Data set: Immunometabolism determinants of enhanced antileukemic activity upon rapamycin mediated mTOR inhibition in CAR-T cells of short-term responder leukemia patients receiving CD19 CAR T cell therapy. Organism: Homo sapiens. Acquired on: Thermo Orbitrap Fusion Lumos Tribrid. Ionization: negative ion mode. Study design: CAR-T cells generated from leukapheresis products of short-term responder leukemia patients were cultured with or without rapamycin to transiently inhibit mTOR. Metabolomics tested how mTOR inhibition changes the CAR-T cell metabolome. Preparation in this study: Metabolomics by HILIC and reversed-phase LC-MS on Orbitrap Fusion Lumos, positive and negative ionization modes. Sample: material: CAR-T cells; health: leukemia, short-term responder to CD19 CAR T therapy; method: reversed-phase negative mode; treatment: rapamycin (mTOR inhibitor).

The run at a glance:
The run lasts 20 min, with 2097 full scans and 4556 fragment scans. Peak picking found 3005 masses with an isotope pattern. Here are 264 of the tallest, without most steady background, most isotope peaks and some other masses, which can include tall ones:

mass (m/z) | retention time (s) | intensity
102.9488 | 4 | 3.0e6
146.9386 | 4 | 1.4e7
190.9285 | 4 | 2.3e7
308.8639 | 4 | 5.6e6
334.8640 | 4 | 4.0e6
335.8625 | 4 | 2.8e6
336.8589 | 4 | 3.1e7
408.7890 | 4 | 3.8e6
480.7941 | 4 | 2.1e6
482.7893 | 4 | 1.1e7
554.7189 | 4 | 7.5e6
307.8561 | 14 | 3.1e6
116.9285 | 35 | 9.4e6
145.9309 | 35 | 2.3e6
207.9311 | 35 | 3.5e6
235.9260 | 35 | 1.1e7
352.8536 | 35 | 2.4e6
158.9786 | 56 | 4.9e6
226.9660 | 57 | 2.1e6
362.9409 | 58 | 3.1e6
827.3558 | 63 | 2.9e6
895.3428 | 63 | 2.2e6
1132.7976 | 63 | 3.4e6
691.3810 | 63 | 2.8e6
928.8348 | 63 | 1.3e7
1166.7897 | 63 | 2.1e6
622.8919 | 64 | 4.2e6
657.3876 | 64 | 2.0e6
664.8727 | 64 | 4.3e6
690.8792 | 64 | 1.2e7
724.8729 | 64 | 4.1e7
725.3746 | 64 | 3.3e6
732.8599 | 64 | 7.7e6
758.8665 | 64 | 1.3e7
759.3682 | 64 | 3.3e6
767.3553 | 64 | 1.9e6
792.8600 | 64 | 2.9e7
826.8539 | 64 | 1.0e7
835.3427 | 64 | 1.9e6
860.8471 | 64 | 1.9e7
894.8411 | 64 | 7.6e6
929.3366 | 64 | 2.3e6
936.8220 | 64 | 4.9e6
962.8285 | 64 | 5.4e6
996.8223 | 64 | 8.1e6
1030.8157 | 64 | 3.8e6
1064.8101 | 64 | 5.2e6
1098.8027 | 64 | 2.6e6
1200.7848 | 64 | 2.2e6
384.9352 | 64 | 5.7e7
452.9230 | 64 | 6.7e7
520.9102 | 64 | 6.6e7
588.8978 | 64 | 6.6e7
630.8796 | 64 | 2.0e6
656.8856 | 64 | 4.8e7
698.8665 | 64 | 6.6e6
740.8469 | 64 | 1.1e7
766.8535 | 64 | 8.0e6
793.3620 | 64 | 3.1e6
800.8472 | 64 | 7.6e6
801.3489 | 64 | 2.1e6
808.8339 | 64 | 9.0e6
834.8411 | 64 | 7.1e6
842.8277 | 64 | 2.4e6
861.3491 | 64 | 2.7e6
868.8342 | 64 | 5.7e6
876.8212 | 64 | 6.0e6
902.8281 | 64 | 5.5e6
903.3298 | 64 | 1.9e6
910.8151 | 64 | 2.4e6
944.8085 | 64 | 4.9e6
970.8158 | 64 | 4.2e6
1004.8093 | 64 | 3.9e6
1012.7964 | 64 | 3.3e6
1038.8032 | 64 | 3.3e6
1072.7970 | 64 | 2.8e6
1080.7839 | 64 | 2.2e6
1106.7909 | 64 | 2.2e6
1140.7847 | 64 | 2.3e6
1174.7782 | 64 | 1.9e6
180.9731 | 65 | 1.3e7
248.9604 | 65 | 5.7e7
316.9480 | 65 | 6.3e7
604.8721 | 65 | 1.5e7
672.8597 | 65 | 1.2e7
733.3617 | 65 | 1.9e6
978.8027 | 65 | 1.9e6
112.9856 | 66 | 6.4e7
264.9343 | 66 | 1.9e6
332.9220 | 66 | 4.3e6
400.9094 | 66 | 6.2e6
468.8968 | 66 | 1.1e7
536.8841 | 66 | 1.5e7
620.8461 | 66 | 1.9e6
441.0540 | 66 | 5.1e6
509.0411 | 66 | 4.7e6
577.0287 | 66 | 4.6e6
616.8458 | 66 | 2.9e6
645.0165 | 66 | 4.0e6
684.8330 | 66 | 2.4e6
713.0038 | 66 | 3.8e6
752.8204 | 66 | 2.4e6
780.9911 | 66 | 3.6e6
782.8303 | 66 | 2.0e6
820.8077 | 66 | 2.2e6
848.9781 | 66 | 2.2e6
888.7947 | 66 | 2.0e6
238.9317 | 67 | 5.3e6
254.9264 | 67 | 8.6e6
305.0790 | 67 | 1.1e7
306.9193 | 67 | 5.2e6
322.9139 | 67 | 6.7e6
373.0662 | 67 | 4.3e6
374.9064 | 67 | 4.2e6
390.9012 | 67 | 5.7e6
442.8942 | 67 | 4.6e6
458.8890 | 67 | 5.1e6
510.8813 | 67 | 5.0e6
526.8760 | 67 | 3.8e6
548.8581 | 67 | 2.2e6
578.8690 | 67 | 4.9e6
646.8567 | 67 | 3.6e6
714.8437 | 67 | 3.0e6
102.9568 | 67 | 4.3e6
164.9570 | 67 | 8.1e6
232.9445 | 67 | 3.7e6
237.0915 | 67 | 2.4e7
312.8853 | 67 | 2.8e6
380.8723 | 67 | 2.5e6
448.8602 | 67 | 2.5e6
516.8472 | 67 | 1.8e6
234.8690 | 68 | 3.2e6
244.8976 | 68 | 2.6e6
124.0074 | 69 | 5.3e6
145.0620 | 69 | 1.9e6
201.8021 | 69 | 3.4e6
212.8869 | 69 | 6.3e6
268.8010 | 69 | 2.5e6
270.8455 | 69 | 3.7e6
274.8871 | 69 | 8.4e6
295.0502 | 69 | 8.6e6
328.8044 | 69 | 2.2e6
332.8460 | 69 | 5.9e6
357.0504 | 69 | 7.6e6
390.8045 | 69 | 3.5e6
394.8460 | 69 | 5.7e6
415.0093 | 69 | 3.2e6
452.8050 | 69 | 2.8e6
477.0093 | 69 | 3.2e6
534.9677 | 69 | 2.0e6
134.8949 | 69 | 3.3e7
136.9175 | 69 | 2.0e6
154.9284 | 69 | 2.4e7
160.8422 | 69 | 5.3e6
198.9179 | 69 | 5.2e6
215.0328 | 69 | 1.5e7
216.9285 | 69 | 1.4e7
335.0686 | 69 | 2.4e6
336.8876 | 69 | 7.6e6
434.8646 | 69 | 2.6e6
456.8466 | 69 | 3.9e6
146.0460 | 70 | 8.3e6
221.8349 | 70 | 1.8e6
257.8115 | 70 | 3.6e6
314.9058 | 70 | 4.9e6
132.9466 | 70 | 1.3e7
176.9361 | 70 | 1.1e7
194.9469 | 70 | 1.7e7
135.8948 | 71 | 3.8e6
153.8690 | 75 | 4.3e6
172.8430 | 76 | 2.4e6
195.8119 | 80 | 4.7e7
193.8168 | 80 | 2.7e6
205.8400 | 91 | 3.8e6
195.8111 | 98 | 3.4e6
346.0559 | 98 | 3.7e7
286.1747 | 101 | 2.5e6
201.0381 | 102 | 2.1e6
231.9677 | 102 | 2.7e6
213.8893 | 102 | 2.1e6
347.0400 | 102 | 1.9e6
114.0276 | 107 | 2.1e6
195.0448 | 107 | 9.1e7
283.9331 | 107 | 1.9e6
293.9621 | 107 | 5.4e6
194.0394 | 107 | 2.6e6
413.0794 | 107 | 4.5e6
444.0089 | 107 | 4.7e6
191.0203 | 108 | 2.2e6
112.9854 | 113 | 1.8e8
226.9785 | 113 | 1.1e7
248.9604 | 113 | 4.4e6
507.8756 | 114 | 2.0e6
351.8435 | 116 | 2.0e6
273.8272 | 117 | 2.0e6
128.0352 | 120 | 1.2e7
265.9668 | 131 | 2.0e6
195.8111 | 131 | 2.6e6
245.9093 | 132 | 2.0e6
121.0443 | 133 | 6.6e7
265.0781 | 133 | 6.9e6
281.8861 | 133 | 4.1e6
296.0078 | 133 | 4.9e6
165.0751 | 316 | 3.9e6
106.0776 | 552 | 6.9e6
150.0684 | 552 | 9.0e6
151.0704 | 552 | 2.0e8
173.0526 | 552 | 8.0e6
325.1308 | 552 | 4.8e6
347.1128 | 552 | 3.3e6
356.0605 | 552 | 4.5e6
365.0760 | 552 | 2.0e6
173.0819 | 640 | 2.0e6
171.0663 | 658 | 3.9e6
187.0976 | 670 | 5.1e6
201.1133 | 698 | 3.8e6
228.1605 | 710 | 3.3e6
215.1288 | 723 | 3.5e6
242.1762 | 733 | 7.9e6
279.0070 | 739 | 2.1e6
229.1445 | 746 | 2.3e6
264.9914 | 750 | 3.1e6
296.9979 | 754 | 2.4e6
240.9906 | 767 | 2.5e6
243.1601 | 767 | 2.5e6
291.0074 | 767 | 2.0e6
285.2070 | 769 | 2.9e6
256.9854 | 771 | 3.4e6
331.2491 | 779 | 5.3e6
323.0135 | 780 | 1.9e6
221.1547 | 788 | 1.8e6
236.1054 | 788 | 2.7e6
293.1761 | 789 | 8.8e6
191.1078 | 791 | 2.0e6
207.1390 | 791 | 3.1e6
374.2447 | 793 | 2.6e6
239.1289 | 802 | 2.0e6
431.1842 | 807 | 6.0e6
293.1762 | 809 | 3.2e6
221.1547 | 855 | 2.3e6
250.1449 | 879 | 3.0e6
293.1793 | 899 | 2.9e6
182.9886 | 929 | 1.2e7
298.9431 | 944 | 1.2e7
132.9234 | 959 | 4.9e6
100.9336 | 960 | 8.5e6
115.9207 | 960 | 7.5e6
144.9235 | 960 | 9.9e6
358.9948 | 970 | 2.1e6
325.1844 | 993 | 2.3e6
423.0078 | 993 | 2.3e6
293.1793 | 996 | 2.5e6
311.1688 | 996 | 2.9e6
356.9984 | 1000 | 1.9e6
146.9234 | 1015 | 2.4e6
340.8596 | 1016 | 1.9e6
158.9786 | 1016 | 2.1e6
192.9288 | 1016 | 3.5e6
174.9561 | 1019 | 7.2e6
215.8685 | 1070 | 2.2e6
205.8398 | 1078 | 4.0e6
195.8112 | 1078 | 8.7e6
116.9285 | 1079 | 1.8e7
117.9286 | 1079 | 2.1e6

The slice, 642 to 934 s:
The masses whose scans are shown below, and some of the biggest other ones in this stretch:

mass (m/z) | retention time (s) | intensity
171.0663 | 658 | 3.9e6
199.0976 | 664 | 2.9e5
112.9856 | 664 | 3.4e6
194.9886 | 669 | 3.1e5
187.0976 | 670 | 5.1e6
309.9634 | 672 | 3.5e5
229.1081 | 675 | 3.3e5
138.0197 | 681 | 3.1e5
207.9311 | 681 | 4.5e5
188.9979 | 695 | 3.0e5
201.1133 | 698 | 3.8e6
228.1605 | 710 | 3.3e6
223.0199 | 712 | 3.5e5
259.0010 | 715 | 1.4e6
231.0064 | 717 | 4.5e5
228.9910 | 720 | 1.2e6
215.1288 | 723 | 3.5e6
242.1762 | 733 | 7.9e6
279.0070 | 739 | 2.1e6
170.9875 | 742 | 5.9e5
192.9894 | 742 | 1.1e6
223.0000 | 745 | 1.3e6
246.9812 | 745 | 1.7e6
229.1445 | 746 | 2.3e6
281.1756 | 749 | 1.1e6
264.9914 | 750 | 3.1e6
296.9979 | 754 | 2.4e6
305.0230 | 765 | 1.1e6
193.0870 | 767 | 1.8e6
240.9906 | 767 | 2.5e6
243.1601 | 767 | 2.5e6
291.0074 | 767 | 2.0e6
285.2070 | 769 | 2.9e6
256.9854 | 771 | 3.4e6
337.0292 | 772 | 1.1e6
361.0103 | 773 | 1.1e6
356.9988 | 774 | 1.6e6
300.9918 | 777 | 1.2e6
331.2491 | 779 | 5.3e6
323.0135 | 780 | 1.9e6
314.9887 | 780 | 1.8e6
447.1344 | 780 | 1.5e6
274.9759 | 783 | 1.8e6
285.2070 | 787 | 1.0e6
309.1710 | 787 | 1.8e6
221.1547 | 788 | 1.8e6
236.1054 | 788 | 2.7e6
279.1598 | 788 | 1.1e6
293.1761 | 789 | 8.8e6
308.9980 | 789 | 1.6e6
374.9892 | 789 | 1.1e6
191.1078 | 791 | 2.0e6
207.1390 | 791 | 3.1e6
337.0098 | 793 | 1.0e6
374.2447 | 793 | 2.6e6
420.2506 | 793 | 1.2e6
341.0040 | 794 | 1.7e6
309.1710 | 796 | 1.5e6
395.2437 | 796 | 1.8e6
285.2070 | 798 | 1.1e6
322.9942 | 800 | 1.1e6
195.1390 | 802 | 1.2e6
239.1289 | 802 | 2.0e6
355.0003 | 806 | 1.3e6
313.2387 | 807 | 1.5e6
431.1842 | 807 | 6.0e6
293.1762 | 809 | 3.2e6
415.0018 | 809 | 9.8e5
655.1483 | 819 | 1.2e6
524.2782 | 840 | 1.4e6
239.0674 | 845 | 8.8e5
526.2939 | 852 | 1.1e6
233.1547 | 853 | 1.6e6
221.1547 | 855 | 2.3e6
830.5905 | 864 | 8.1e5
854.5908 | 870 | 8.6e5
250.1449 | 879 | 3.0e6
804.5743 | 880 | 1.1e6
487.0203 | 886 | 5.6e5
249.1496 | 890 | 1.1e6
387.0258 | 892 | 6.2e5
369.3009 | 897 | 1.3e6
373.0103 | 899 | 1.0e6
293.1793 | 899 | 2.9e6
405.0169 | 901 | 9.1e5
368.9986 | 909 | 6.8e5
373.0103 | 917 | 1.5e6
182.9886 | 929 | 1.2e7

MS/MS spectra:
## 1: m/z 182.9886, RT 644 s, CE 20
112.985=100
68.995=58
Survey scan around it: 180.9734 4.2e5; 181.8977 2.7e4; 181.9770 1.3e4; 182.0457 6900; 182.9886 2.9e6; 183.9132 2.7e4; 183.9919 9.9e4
Tentative composition C3HF6O2-.
Peak assignments:
m/z 68.995 CF3-
m/z 112.985 C2F3O2- (loss of CHF3)

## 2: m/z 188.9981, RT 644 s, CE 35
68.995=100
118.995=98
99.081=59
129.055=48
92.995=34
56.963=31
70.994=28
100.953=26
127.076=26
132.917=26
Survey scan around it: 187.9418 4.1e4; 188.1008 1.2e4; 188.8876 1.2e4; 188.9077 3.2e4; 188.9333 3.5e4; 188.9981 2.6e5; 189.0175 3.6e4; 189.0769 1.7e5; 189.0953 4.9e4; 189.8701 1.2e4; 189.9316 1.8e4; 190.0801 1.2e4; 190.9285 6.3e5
Tentative composition C5H2F5O2-. The spectrum may be mixed.
Peak assignments:
m/z 68.995 CF3-
m/z 70.994 C3FO-
m/z 92.995 C3F3- (loss of C2H2F2O2)
m/z 118.995 C4HF2O2- (loss of CHF3)

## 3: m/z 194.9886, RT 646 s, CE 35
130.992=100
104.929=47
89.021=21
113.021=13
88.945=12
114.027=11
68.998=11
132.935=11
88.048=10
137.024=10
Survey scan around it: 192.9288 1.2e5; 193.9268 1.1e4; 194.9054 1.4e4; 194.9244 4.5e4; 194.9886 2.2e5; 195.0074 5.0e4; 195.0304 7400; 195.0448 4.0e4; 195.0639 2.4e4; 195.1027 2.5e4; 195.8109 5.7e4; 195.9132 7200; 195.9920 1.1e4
Likely formula C4H2F6O2 ([M-H]-, ion C4HF6O2-). Much of the strong signal is not assigned to this ion.

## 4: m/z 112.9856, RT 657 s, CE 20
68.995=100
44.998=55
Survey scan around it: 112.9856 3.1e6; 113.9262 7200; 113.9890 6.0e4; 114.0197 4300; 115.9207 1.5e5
The ion is C2F3O2-. Class: Carboxylic acids and derivatives. Possibly formed in the source.
Peak assignments:
m/z 68.995 CF3- (loss of CO2)

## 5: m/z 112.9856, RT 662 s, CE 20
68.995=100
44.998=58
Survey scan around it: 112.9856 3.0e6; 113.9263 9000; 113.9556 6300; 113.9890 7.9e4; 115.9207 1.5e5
The ion is C2F3O2-. Class: Carboxylic acids and derivatives. Possibly formed in the source.
Peak assignments:
m/z 68.995 CF3- (loss of CO2)

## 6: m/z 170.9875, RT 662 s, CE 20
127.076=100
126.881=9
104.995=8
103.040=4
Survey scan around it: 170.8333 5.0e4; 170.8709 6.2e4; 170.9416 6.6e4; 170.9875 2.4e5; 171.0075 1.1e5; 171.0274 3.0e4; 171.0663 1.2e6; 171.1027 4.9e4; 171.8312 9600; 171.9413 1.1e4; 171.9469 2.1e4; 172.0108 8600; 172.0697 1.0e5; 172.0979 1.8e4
Tentative composition C5F5O-. The call may need more than this one scan. Much of the strong signal is not assigned to this ion. The spectrum may be mixed.

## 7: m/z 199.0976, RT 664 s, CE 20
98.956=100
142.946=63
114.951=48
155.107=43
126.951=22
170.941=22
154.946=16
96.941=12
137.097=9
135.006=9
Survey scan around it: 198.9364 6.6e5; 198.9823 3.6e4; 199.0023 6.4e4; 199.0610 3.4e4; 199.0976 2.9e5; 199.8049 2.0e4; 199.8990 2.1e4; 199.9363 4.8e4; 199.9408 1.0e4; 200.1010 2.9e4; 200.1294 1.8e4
Tentative composition C10H15O4-. Much of the strong signal is not assigned to this ion. The spectrum may be mixed.

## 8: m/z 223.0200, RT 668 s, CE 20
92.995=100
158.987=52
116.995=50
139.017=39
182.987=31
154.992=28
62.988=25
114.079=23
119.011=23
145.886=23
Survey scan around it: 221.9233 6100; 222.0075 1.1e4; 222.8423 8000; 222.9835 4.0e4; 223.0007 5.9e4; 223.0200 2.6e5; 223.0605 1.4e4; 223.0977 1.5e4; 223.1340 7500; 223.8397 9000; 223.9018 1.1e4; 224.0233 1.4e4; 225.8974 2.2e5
Likely formula C6H6F6O2 ([M-H]-, ion C6H5F6O2-). A better scan would help confirm this.
Peak assignments:
m/z 62.988 CFO2-
m/z 92.995 C3F3-
m/z 116.995 C5F3-
m/z 119.011 C5H2F3-
m/z 139.017 C5H3F4- (loss of CH2F2O2)
m/z 158.987 C4F5O- (loss of C2H5FO)
m/z 182.987 C3HF6O2- (loss of C3H4)

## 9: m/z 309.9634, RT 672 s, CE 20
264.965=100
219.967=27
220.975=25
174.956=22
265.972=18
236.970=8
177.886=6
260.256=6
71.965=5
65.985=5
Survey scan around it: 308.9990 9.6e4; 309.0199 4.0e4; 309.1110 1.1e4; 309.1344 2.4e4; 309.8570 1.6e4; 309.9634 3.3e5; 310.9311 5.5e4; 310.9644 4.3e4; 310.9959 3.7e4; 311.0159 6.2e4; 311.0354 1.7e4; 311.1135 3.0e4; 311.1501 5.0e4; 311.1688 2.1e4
Reads as inorganic or metal-containing ion.

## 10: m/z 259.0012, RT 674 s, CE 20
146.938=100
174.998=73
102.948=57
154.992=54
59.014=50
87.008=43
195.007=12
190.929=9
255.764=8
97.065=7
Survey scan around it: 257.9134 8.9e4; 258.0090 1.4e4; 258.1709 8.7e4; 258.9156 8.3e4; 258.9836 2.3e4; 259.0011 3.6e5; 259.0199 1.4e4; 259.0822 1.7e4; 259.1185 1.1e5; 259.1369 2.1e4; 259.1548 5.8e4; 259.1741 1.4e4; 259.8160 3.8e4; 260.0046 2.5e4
No confident match or formula.

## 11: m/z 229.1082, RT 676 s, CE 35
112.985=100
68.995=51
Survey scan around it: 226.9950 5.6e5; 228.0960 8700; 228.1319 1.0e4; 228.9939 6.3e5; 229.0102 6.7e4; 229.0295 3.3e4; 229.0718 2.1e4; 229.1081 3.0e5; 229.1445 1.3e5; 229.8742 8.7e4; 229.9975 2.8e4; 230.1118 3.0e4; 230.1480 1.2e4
Tentative composition C11H17O5-. Much of the strong signal is not assigned to this ion. The spectrum may be mixed.

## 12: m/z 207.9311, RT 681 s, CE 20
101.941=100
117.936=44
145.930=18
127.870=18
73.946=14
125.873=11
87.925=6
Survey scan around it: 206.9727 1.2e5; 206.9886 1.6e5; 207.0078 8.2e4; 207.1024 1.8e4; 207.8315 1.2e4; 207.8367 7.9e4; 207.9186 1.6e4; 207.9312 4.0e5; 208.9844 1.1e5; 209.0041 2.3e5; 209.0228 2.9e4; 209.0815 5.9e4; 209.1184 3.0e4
Reads as inorganic or metal-containing ion.

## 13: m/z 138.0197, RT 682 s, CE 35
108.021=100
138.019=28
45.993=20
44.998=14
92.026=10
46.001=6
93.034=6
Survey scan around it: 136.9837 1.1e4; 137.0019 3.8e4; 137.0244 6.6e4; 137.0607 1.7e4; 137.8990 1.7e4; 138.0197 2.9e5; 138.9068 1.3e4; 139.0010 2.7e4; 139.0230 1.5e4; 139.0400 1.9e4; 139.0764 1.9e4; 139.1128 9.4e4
Tentatively 4-Nitrophenol, O=[N+]([O-])c1ccc(O)cc1 (C6H5NO3, [M-H]-).

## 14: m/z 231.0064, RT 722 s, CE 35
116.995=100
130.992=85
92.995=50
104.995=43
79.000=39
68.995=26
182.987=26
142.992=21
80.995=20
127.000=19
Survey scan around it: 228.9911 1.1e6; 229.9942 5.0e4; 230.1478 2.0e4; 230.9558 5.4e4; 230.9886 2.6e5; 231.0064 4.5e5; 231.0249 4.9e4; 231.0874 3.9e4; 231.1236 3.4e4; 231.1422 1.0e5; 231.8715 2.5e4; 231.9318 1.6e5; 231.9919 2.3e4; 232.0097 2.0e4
Unknown. The spectrum may be mixed.

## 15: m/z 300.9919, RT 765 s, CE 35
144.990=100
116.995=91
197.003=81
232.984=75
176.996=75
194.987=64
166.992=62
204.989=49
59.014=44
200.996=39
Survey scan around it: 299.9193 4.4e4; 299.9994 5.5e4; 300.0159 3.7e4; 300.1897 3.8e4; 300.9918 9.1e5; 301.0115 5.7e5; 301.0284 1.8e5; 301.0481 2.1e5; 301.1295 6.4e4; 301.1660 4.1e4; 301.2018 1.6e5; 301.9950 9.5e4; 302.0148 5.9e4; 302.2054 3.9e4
Unassigned. The spectrum may be mixed.

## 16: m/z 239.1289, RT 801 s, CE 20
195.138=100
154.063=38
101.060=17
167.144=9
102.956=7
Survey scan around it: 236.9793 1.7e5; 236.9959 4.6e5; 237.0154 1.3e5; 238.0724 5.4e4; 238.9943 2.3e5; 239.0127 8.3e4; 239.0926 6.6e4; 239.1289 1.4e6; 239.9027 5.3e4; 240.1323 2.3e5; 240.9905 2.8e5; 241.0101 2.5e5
Likely formula C13H20O4 ([M-H]-, ion C13H19O4-).
Ranked candidates for C13H20O4 [M-H]-:
CC(C)CC(=O)C1=C(O)C(CC(C)C)OC1=O (0.07)
CC(C)(C)C(=O)C1(O)OC(=O)C=C1C(C)(C)C (in silico) (0.07)
not listed (0.86)
Peak assignments:
m/z 101.060 C5H9O2-
m/z 154.063 C8H10O3-•
m/z 167.144 C11H19O- (loss of C2O3)
m/z 195.138 C12H19O2- (loss of CO2)

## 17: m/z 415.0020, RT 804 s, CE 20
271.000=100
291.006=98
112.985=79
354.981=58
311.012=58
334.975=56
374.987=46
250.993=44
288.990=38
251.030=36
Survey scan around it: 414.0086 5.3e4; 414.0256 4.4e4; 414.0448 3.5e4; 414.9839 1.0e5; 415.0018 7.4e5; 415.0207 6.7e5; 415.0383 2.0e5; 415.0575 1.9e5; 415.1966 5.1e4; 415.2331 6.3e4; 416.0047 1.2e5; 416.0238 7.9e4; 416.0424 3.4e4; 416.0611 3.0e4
Not annotated. The spectrum may be mixed.

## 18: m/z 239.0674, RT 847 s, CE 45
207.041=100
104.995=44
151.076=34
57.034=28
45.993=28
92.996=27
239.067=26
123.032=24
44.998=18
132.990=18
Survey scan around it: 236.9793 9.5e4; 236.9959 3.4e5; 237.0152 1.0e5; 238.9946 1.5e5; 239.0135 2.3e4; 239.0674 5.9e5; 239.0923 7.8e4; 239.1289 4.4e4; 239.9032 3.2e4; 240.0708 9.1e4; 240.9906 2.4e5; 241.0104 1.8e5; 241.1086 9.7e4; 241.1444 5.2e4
Likely formula C10H12N2O5 ([M-H]-, ion C10H11N2O5-).
Ranked candidates for C10H12N2O5 [M-H]-:
Dinoterb, CC(C)(C)c1cc([N+](=O)[O-])cc([N+](=O)[O-])c1O (0.05)
Dinoseb, CCC(C)c1cc([N+](=O)[O-])cc([N+](=O)[O-])c1O (0.04)
4-tert-butyl-2,6-dinitrophenol, CC(C)(C)c1cc([N+](=O)[O-])c(O)c([N+](=O)[O-])c1 (0.04)
not listed (0.87)
Peak assignments:
m/z 44.998 CHO2-
m/z 57.034 C3H5O-
m/z 123.032 C6H5NO2-•
m/z 151.076 C9H11O2- (loss of CN2O3)
m/z 207.041 C9H7N2O4- (loss of CH4O)
m/z 239.067 C10H11N2O5- precursor

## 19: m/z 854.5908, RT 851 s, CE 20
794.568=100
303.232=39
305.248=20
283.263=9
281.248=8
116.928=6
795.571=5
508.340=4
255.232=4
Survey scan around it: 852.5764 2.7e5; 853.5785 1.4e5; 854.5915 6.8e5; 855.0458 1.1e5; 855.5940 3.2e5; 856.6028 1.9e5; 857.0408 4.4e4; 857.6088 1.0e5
phosphatidylcholine; PC 38:4; C46H84NO8P; [M+HCOO]-. Sum composition; the individual chains are not resolved.
Peak assignments:
m/z 255.232 C16H31O2-
m/z 281.248 C18H33O2-
m/z 283.263 C18H35O2-
m/z 303.232 C20H31O2-
m/z 305.248 C20H33O2-
m/z 508.340 C25H51NO7P-
m/z 794.568 C45H81NO8P- (loss of C2H4O2)

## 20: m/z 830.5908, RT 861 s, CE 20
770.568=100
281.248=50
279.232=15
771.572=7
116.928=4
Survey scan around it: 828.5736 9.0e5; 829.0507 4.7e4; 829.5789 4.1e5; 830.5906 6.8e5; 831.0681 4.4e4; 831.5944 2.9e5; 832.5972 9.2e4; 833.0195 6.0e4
Level 3: PC 18:1_18:1 | C44H84NO8P | [M+HCOO]-.
Peak assignments:
m/z 279.232 C18H31O2-
m/z 281.248 C18H33O2-
m/z 770.568 C43H81NO8P- (loss of C2H4O2)

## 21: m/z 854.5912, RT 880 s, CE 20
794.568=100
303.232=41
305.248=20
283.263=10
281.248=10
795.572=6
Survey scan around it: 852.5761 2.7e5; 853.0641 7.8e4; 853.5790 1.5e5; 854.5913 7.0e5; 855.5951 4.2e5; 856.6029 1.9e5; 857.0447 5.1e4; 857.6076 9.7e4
Level 3: PC 38:4 | C46H84NO8P | [M+HCOO]-.
Peak assignments:
m/z 281.248 C18H33O2-
m/z 283.263 C18H35O2-
m/z 303.232 C20H31O2-
m/z 305.248 C20H33O2-
m/z 794.568 C45H81NO8P- (loss of C2H4O2)

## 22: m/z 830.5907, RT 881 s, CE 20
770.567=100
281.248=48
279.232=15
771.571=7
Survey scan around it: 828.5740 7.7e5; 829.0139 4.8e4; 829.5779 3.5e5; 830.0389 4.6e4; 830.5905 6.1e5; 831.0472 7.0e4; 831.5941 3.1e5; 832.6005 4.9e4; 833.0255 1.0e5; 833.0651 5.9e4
Lipid: PC 18:1_18:1 (C44H84NO8P, [M+HCOO]-).
Peak assignments:
m/z 279.232 C18H31O2-
m/z 281.248 C18H33O2-
m/z 770.567 C43H81NO8P- (loss of C2H4O2)

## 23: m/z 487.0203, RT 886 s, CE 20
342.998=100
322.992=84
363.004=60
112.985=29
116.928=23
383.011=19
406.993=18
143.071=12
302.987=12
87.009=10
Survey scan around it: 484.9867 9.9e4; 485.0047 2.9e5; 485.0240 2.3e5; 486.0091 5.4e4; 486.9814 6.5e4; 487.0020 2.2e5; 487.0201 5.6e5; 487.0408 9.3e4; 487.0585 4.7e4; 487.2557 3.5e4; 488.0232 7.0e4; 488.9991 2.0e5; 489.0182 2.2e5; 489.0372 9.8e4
Unknown.

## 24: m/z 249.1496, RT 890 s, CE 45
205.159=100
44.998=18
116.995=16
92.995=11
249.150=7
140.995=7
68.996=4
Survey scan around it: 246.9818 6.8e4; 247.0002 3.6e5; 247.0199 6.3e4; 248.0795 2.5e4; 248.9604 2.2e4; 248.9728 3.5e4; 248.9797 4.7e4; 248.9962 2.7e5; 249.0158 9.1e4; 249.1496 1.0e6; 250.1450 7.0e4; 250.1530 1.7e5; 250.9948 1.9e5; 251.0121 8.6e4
Likely formula C15H22O3 ([M-H]-, ion C15H21O3-).
Peak assignments:
m/z 44.998 CHO2-
m/z 205.159 C14H21O- (loss of CO2)
m/z 249.150 C15H21O3- precursor

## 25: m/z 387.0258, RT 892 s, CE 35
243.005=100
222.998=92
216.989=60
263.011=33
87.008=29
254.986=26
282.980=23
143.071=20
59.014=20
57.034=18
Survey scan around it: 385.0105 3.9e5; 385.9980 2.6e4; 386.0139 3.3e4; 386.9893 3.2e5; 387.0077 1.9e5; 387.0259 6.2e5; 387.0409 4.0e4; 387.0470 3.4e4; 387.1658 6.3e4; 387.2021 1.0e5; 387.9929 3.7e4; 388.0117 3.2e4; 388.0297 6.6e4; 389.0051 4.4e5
Unassigned. The spectrum may be mixed.

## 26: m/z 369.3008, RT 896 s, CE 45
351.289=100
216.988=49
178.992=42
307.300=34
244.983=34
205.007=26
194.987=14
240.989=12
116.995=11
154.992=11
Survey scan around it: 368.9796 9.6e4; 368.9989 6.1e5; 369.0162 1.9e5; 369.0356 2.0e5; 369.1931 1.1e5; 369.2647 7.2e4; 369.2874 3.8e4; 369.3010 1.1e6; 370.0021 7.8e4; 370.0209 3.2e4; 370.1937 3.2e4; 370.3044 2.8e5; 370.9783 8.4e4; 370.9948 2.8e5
Likely formula C22H42O4 ([M-H]-, ion C22H41O4-). Much of the strong signal is not assigned to this ion. The spectrum may be mixed.

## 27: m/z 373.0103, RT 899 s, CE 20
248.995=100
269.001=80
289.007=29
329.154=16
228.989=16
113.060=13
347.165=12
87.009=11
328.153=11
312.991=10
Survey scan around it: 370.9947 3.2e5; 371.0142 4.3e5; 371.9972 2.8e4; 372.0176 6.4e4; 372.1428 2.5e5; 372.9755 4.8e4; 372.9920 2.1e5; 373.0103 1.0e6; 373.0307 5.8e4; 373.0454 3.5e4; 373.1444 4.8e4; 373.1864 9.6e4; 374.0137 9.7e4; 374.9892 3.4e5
Not annotated.

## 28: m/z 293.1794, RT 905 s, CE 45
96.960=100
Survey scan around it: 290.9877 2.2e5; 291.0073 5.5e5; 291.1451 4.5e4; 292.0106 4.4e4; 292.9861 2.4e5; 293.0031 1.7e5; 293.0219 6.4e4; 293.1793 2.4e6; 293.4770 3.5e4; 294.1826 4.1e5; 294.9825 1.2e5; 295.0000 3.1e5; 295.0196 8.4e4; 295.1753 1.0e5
Likely formula C14H30O4S ([M-H]-, ion C14H29O4S-). Class: Organic sulfuric acids and derivatives.
Ranked candidates for C14H30O4S [M-H]-:
sodium-tetradecyl-sulfate, CCCCC(CC)CCC(CC(C)C)OS(=O)(=O)O (0.41)
Myristyl sulfate, CCCCCCCCCCCCCCOS(=O)(=O)O (0.07)
7-methyltridecyl hydrogen sulfate, CCCCCCC(C)CCCCCCOS(=O)(=O)O (0.05)
12-methyltridecyl hydrogen sulfate, CC(C)CCCCCCCCCCCOS(=O)(=O)O (0.04)
tetradecan-2-yl hydrogen sulfate, CCCCCCCCCCCCC(C)OS(=O)(=O)O (0.03)
not listed (0.40)
Peak assignments:
m/z 96.960 HO4S-

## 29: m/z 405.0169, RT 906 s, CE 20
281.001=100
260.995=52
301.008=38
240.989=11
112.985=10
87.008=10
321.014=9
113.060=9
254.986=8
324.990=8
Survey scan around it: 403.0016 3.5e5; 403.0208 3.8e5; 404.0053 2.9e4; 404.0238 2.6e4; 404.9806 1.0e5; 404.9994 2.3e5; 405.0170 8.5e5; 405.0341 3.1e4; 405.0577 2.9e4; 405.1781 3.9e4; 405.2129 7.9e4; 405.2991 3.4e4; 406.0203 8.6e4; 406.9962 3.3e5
Unknown.

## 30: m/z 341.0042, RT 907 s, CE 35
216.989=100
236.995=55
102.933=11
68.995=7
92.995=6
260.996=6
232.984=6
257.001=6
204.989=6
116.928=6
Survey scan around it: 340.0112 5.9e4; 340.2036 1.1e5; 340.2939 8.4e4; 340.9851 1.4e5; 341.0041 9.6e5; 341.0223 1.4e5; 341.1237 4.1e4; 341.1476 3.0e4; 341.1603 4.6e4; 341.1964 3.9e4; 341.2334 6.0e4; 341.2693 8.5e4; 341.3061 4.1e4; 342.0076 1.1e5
Not annotated.

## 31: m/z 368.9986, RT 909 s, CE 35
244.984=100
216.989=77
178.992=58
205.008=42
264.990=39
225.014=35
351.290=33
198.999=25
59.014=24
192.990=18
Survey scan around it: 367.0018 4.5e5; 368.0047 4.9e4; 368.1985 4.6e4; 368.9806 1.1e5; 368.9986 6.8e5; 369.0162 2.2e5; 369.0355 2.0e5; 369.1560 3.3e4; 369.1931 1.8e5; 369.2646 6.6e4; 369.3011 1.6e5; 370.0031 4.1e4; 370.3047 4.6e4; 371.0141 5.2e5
Unassigned. The spectrum may be mixed.

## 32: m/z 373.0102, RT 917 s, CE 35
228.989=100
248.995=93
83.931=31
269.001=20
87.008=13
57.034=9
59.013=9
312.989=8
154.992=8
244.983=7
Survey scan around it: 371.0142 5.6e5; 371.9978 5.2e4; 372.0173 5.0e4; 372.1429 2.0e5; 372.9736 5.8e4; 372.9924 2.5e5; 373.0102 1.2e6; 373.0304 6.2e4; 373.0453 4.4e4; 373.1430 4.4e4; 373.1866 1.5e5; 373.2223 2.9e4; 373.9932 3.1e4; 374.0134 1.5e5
Unassigned.

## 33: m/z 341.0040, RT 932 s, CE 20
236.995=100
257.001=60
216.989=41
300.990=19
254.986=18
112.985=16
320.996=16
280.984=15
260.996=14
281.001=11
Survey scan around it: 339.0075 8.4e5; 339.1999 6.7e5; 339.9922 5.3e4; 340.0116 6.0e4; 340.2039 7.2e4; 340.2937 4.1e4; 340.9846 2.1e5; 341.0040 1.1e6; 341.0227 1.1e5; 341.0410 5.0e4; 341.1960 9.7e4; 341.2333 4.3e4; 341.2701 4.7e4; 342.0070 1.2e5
Precursor loses HF to 320.996.

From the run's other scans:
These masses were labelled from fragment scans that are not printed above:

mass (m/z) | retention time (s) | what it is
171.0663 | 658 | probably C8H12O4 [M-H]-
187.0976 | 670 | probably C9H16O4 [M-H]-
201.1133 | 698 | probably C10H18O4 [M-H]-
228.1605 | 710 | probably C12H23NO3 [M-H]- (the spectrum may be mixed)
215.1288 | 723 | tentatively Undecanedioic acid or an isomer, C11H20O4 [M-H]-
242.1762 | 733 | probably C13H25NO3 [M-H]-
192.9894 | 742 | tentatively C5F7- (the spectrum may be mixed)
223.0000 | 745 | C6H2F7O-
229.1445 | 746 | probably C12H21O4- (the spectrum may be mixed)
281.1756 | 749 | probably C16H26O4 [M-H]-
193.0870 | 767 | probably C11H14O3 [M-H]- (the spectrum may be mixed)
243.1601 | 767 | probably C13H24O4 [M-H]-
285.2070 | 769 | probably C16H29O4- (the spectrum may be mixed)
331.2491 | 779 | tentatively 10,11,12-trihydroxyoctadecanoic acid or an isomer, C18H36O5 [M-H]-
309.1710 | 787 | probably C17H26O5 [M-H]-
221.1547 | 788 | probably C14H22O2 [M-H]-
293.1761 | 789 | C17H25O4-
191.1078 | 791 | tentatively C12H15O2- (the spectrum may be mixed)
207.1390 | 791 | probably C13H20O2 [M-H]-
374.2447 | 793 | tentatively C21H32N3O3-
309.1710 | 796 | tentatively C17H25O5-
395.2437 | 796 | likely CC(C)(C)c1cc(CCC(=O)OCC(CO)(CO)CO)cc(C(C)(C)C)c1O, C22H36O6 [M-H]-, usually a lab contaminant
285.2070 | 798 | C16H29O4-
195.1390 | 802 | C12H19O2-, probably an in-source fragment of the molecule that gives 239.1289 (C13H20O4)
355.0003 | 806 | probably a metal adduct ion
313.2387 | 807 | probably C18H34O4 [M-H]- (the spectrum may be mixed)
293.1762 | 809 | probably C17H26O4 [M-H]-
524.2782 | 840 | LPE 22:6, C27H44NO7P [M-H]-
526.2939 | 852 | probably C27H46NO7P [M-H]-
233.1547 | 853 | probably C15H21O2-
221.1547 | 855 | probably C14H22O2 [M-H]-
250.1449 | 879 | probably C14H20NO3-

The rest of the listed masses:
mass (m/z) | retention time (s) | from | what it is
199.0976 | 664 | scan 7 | tentatively C10H15O4- (the spectrum may be mixed)
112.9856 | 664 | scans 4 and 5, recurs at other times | C2F3O2- (perhaps background, or a peak's tail)
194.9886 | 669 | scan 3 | probably C4H2F6O2 [M-H]- (the spectrum may be mixed)
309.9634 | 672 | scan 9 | probably an inorganic or metal-containing ion
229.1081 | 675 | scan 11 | tentatively C11H17O5- (the spectrum may be mixed)
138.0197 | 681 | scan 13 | tentatively 4-Nitrophenol, C6H5NO3 [M-H]-, usually a lab contaminant
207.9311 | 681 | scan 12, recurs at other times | probably an inorganic or metal-containing ion (perhaps background, or a peak's tail)
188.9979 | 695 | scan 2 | tentatively C5H2F5O2- (the spectrum may be mixed)
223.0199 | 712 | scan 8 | probably C6H6F6O2 [M-H]-
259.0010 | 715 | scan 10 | unassigned
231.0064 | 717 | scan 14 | unassigned
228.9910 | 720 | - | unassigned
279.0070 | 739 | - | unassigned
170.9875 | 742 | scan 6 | tentatively C5F5O- (the spectrum may be mixed)
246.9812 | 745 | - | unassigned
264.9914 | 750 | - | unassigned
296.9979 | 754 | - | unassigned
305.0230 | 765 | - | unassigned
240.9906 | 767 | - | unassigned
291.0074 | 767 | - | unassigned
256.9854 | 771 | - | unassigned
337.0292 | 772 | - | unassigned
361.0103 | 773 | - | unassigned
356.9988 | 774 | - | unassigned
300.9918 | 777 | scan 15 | unassigned
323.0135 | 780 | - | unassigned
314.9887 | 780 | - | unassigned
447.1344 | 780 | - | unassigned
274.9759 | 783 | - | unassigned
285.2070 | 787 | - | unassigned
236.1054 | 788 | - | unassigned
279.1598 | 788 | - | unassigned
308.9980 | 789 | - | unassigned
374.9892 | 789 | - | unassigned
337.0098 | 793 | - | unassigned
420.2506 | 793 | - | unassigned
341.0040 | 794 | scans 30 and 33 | unassigned
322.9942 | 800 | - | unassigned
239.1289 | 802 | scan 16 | probably C13H20O4 [M-H]-
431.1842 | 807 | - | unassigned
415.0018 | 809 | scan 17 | unassigned
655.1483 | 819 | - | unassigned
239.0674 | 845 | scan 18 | probably C10H12N2O5 [M-H]-
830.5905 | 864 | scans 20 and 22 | PC 18:1_18:1, C44H84NO8P [M+HCOO]-
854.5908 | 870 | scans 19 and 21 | PC 38:4, C46H84NO8P [M+HCOO]-
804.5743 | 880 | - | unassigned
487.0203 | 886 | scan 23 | unassigned
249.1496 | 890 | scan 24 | probably C15H22O3 [M-H]-
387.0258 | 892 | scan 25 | unassigned
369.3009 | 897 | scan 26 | probably C22H42O4 [M-H]- (the spectrum may be mixed)
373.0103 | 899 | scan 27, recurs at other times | unassigned (perhaps background, or a peak's tail)
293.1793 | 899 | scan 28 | probably C14H30O4S [M-H]-
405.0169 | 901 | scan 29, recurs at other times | unassigned (perhaps background, or a peak's tail)
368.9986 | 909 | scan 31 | unassigned
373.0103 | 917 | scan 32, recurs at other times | unassigned (perhaps background, or a peak's tail)
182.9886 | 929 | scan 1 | tentatively C3HF6O2-

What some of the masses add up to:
- At 802 s, 2 masses probably come from one molecule, C13H20O4: 239.1289 [M-H]- and 195.1390 fragment.